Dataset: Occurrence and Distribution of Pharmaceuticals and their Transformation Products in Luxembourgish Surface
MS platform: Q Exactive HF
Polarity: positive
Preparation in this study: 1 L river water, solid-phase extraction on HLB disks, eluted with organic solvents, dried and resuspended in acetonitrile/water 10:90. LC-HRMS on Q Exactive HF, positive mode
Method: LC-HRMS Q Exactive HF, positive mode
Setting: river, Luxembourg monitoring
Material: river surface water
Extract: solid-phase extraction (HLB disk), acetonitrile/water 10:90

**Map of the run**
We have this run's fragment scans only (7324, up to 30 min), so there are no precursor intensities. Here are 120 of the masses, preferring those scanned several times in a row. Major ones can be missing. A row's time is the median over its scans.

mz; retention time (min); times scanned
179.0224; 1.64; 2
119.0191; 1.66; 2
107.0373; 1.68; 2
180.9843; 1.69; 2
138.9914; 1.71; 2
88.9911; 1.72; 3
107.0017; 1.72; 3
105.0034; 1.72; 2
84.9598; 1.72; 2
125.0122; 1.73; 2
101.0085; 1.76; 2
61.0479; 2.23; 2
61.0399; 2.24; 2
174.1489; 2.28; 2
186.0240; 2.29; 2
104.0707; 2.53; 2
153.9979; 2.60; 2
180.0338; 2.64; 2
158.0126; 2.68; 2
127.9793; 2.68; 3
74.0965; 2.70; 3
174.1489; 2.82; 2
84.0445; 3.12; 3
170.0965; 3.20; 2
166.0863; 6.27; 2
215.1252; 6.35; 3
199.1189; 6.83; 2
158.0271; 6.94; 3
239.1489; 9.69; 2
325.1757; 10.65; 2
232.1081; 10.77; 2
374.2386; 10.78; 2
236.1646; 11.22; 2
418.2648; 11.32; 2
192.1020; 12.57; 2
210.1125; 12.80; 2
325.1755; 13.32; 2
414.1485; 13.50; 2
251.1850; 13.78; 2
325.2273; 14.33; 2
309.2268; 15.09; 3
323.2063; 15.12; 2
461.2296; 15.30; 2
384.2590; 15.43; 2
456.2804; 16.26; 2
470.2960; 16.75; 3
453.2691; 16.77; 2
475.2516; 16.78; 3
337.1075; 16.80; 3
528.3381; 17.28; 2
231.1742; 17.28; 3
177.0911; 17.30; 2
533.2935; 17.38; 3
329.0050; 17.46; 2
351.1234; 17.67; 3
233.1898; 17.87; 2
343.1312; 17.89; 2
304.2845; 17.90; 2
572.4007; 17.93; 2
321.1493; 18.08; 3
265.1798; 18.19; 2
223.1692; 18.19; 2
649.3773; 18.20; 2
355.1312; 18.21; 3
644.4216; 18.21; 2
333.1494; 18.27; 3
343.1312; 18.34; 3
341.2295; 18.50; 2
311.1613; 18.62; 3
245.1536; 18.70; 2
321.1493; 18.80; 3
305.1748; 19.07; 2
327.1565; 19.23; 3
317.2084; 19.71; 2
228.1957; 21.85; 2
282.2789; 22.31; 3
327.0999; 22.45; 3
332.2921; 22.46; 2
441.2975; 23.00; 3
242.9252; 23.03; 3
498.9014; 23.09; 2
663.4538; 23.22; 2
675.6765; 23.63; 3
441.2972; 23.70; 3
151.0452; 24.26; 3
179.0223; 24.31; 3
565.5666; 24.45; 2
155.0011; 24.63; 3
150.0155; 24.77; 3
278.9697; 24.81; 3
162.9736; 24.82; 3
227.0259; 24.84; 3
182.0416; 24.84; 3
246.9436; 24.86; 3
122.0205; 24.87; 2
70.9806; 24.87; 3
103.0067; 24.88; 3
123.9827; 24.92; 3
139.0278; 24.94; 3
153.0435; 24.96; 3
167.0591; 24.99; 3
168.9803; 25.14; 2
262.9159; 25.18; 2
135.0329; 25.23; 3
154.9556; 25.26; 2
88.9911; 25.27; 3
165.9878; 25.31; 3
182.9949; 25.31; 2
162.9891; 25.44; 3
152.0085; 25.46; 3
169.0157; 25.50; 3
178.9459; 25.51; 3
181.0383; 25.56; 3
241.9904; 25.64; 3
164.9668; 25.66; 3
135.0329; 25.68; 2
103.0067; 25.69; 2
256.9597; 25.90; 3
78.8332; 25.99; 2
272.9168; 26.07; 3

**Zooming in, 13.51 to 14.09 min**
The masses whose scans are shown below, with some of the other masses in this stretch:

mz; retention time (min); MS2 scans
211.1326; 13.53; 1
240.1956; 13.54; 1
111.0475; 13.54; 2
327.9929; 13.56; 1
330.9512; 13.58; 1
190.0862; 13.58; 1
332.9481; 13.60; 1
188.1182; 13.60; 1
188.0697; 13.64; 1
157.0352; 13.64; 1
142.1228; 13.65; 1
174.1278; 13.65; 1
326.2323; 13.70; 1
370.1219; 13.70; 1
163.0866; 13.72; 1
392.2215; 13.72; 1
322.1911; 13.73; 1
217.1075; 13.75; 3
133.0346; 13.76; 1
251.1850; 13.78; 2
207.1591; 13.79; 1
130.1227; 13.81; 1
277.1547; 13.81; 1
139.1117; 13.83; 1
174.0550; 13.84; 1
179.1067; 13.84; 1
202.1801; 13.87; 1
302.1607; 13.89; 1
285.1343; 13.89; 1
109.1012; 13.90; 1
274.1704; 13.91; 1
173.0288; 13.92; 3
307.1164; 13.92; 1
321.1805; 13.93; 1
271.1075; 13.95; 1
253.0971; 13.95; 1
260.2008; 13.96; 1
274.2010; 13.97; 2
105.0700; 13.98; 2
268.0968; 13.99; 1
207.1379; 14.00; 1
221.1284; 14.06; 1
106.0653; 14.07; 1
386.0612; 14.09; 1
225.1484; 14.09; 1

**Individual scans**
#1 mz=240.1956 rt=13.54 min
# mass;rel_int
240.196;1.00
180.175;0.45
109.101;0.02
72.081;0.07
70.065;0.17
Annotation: The ion is C14H26NO2+.

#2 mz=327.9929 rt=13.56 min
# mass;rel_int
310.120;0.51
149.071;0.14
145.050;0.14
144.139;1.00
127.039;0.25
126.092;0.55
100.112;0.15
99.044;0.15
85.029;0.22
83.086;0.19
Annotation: Small ions: 127.039 C6H7O3+, 126.092 C7H12NO+, 99.044 C5H7O2+, 85.029 C4H5O2+, 83.086 C6H11+.

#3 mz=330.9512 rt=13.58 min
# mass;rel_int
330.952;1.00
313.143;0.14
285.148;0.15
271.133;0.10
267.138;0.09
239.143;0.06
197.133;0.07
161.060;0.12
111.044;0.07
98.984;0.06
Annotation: The ion is C8H11Cl3NaO6+. Another ion of the same compound would help confirm this.

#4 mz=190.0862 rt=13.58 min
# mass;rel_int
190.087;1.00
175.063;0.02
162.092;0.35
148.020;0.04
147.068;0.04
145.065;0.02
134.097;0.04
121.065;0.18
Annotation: The ion is C11H12NO2+.

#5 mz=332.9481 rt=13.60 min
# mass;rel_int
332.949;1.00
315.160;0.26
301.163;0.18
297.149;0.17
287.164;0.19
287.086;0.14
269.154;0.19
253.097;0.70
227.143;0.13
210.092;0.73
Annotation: No confident match or formula.

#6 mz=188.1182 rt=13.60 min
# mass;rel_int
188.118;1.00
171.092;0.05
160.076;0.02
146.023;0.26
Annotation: Precursor loses NH3 to 171.092. Small ions: 171.092 C11H11N2+.

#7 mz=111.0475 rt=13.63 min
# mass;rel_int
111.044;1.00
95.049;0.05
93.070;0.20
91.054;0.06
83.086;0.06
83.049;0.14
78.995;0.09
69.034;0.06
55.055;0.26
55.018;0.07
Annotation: No confident match or formula.

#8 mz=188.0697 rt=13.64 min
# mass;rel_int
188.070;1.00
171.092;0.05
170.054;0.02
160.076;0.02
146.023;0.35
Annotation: Deethylatrazine, CC(C)Nc1nc(N)nc(Cl)n1; C6H10ClN5, [M+H]+. No standard was run. Likely class: Triazines.
Structure candidates for C6H10ClN5 [M+H]+, most likely first: Deethylatrazine, CC(C)Nc1nc(N)nc(Cl)n1, p=0.94 | other, p=0.06

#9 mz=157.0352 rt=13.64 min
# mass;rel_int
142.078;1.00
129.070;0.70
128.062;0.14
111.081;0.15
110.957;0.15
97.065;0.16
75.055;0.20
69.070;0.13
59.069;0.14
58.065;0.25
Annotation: Tentative composition C4H13O2S2+. Another ion of the same compound would help confirm this.

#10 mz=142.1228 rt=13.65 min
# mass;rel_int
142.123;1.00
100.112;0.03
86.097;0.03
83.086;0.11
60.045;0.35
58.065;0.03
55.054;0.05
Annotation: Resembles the [M+H]+ spectrum of N-cyclohexylglycine (O=C(O)CNC1CCCCC1, m/z 158.1176); the precursor differs by -O. Ion C8H16NO+, neutral C8H15NO. Suggests one oxygen fewer (a deoxy form). Treat the relationship as a lead only.

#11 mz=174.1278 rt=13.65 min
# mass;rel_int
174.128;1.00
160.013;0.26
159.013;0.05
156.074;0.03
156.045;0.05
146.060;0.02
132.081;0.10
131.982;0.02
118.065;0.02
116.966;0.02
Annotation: Precursor loses C3H6 to 132.081. The ion is C12H16N+. A better scan would help confirm this.

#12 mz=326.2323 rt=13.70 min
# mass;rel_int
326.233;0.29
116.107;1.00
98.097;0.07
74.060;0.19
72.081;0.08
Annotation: [M+H]+ of Bisoprolol (C18H31NO4); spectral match. CC(C)NCC(O)COc1ccc(COCCOC(C)C)cc1. (Benzenoids > Benzene and substituted derivatives)

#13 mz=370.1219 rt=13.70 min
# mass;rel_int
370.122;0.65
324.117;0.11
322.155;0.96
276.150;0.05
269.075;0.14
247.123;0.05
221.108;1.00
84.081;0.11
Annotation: Likely formula C19H19N3O3S ([M+H]+, ion C19H20N3O3S+). Likely class: Benzothiazepines.
Structure candidates for C19H19N3O3S [M+H]+, most likely first: O=C(O)CN1CCN(C2=Nc3ccccc3S(=O)c3ccccc32)CC1 (in silico), p=0.22 | other, p=0.78

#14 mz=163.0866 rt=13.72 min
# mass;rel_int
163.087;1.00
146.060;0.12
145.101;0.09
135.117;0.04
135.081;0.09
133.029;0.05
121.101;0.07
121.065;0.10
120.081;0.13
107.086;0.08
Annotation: Likely formula C9H10N2O ([M+H]+, ion C9H11N2O+).
Structure candidates for C9H10N2O [M+H]+, most likely first: Aminorex, NC1=NCC(c2ccccc2)O1, p=0.34 | 1,2,4,5-tetrahydro-2,4-benzodiazepin-3-one, O=C1NCc2ccccc2CN1, p=0.21 | other, p=0.45

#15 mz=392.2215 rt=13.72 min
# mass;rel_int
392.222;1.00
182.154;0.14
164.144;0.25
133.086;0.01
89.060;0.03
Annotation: Likely Trospium, O=C(OC1CC2CCC(C1)[N+]21CCCC1)C(O)(c1ccccc1)c1ccccc1 (C25H30NO3, [M]+). Likely class: Benzene and substituted derivatives.
Structure candidates for C25H30NO3 [M]+, most likely first: Trospium, O=C(OC1CC2CCC(C1)[N+]21CCCC1)C(O)(c1ccccc1)c1ccccc1, p=0.87 | other, p=0.13

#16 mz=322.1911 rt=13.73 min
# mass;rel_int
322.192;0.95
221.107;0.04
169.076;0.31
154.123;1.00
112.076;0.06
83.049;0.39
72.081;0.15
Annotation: Tentative composition C20H24N3O+.

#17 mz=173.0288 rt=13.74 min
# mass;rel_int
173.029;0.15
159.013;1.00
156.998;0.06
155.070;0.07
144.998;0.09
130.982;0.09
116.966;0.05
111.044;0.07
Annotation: Small ions: 111.044 C6H7O2+.

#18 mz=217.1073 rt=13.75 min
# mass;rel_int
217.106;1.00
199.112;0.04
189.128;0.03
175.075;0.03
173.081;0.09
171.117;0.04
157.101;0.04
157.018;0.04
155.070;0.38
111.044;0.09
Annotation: Small ions: 155.070 C8H11O3+, 111.044 C6H7O2+. Formula candidates: C10H17O5+, score 0.79. If right, neutral C10H16O5, [M+H]+.

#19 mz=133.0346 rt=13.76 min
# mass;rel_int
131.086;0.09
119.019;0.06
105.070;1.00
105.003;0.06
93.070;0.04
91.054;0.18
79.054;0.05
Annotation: Probably not a sample metabolite as such: magnesium adduct ion, MgC3H9O4+. A better scan would help confirm this.

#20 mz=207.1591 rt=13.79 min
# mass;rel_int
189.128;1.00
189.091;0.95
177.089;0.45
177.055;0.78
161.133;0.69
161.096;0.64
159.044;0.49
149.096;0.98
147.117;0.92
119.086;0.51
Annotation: Tentative composition C10H23O4+. A better scan would help confirm this.

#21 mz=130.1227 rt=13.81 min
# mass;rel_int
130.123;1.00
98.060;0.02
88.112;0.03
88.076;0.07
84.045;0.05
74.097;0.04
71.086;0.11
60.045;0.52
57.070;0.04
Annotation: The ion is C7H16NO+.

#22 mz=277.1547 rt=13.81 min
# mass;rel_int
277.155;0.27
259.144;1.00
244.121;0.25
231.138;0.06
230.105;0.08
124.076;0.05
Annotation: Likely formula C15H20N2O3 ([M+H]+, ion C15H21N2O3+).

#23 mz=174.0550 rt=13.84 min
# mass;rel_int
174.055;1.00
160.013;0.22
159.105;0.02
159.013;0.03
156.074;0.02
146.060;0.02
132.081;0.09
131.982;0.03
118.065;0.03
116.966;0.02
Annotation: Tentative composition C10H8NO2+.

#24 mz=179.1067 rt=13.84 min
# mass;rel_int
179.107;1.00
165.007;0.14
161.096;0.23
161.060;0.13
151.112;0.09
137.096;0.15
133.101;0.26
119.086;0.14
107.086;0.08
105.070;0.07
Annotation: The ion is C11H15O2+.

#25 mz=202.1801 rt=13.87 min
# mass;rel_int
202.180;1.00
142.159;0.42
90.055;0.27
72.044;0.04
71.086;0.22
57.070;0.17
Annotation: Likely formula C11H23NO2 ([M+H]+, ion C11H24NO2+). Likely class: Carboxylic acids and derivatives.

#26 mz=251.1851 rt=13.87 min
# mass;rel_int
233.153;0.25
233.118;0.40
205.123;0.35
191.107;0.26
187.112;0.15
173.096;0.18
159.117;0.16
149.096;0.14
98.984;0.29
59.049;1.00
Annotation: Tentative composition C12H27O5+.

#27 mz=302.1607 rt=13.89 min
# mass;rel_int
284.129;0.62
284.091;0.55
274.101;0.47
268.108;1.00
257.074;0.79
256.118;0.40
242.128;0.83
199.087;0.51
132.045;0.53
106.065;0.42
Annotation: Small ions: 106.065 C7H8N+.

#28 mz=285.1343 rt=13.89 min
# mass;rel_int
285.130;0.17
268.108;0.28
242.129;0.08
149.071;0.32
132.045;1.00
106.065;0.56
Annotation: Tentative composition C15H17N4O2+. Likely class: Benzene and substituted derivatives.
Structure candidates for C15H16N4O2 [M+H]+, most likely first: NC(=O)Nc1ccc(Cc2ccc(NC(N)=O)cc2)cc1, p=0.34 | other, p=0.66

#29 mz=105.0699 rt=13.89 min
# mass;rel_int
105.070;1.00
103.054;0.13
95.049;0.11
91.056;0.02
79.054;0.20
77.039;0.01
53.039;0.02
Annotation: The ion is C8H9+.

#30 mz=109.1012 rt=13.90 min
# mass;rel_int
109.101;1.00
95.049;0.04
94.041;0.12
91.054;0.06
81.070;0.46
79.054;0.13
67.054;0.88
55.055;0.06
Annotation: The ion is C8H13+.

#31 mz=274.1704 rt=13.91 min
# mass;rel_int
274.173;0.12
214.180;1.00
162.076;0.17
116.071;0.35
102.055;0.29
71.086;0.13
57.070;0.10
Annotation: Small ions: 71.086 C5H11+, 57.070 C4H9+.

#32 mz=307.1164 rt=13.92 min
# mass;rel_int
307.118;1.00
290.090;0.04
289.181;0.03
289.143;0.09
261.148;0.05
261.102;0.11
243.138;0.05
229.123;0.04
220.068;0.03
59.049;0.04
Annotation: Precursor loses NH3 to 290.090. Small ions: 59.049 C3H7O+.

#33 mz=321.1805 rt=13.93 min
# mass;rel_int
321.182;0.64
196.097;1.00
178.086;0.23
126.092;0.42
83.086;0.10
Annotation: Tentative composition C17H25N2O4+.

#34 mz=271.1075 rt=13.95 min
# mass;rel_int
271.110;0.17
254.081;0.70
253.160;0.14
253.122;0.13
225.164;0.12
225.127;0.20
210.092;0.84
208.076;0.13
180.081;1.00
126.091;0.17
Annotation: Precursor loses NH3 to 254.081. Likely formula C15H14N2O3 ([M+H]+, ion C15H15N2O3+).
Structure candidates for C15H14N2O3 [M+H]+, most likely first: 10,11-Dihydro-10,11-dihydroxycarbamazepine, NC(=O)N1c2ccccc2C(O)C(O)c2ccccc21, p=0.37 | other, p=0.63

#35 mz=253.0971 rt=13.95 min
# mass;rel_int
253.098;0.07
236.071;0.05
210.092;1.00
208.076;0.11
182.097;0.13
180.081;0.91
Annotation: Comes out with scan 34, and together they fit one molecule, C15H14N2O3, as [M+H]+ there and [M+H-H2O]+ here. Without that clue: Precursor loses HNCO to 210.092, CH3NO to 208.076. [M+H]+ of C15H12N2O2; best candidate, uncertain: Oxcarbazepine, NC(=O)N1c2ccccc2CC(=O)c2ccccc21. Likely class: Benzazepines.
Structure candidates for C15H12N2O2 [M+H]+, most likely first: Oxcarbazepine, NC(=O)N1c2ccccc2CC(=O)c2ccccc21, p=0.61 | Carbamazepine-10,11-epoxide, NC(=O)N1c2ccccc2C2OC2c2ccccc21, p=0.19 | other, p=0.20

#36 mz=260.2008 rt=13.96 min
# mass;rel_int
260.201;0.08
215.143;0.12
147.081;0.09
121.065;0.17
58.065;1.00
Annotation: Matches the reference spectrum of Venlafaxine. Formula C17H27NO2, ion [M+H-H2O]+, structure c1cc(OC)ccc1C(CN(C)C)C1(O)CCCCC1. Isomers are not excluded. (Benzenoids / Phenol ethers)

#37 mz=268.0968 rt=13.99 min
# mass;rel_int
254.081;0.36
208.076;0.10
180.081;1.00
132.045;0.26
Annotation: The ion is C16H14NO3+.

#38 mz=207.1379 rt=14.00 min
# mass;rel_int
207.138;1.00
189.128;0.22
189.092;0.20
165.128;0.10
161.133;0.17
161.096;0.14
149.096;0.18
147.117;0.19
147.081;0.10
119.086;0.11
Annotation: Precursor loses H2O to 189.128, CH2O2 to 161.133, C2H6O to 161.096, C2H4O2 to 147.117. Likely formula C13H18O2 ([M+H]+, ion C13H19O2+).
Structure candidates for C13H18O2 [M+H]+, most likely first: 4-Oxo-b-ionone, CC(=O)C=CC1=C(C)C(=O)CCC1(C)C, p=0.07 | CC1=CCC2(O1)C(C)=CC(=O)CC2(C)C, p=0.06 | 3,5,5-trimethyl-4-[(E)-3-oxobut-1-enyl]cyclohex-3-en-1-one, CC(=O)C=CC1=C(C)CC(=O)CC1(C)C, p=0.05 | other, p=0.82

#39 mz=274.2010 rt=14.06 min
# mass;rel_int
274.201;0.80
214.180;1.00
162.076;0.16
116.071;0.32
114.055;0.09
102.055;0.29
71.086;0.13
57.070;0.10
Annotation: Likely formula C14H27NO4 ([M+H]+, ion C14H28NO4+). Likely class: Carboxylic acids and derivatives.
Structure candidates for C14H27NO4 [M+H]+, most likely first: 3-[2-carboxyethyl(octyl)amino]propanoic acid, CCCCCCCCN(CCC(=O)O)CCC(=O)O, p=0.36 | 3-[2-carboxyethyl(2-ethylhexyl)amino]propanoic acid, CCCCC(CC)CN(CCC(=O)O)CCC(=O)O, p=0.18 | other, p=0.46

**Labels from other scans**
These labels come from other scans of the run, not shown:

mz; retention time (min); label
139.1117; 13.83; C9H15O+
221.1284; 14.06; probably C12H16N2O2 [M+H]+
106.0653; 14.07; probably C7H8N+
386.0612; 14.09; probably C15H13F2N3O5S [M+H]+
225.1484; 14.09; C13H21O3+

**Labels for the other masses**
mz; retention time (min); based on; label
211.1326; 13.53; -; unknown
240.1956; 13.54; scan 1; C14H26NO2+
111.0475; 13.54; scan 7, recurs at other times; unknown (perhaps background, or a peak's tail)
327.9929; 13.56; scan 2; unknown
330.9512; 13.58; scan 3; probably C8H11Cl3NaO6+
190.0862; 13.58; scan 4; C11H12NO2+
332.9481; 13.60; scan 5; unknown
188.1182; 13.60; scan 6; unknown
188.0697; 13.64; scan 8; Deethylatrazine, C6H10ClN5 [M+H]+
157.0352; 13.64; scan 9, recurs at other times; tentatively C4H13O2S2+ (perhaps background, or a peak's tail)
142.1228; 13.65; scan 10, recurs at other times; probably C8H15NO [M+H]+ (perhaps background, or a peak's tail)
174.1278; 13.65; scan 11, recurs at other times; probably C12H16N+ (perhaps background, or a peak's tail)
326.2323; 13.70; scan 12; putatively Bisoprolol, C18H31NO4 [M+H]+
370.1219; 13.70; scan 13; probably C19H19N3O3S [M+H]+
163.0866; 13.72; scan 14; probably C9H10N2O [M+H]+
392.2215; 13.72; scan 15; likely Trospium, C25H30NO3 [M]+
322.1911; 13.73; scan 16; tentatively C20H24N3O+
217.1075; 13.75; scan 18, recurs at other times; unknown (perhaps background, or a peak's tail)
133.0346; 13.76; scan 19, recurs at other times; probably a magnesium adduct ion (perhaps background, or a peak's tail)
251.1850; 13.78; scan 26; tentatively C12H27O5+
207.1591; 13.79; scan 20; tentatively C10H23O4+
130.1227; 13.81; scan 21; C7H16NO+
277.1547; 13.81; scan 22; probably C15H20N2O3 [M+H]+
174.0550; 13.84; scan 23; tentatively C10H8NO2+
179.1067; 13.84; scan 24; C11H15O2+
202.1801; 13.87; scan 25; probably C11H23NO2 [M+H]+
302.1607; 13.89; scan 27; unknown
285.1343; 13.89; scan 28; tentatively C15H17N4O2+
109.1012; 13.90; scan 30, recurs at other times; C8H13+ (perhaps background, or a peak's tail)
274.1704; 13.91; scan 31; unknown
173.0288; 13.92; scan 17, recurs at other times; unknown (perhaps background, or a peak's tail)
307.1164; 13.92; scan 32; unknown
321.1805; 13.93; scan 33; tentatively C17H25N2O4+
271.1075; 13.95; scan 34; probably C15H14N2O3 [M+H]+
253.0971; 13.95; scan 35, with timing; tentatively Oxcarbazepine, C15H12N2O2 [M+H]+, though it may just be [M+H-H2O]+ of the molecule that gives 271.1075 (C15H14N2O3)
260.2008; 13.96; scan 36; putatively Venlafaxine, C17H27NO2 [M+H-H2O]+
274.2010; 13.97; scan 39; probably C14H27NO4 [M+H]+
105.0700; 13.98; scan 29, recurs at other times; probably C8H9+ (perhaps background, or a peak's tail)
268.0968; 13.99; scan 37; C16H14NO3+
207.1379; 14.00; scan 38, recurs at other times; probably C13H18O2 [M+H]+ (perhaps background, or a peak's tail)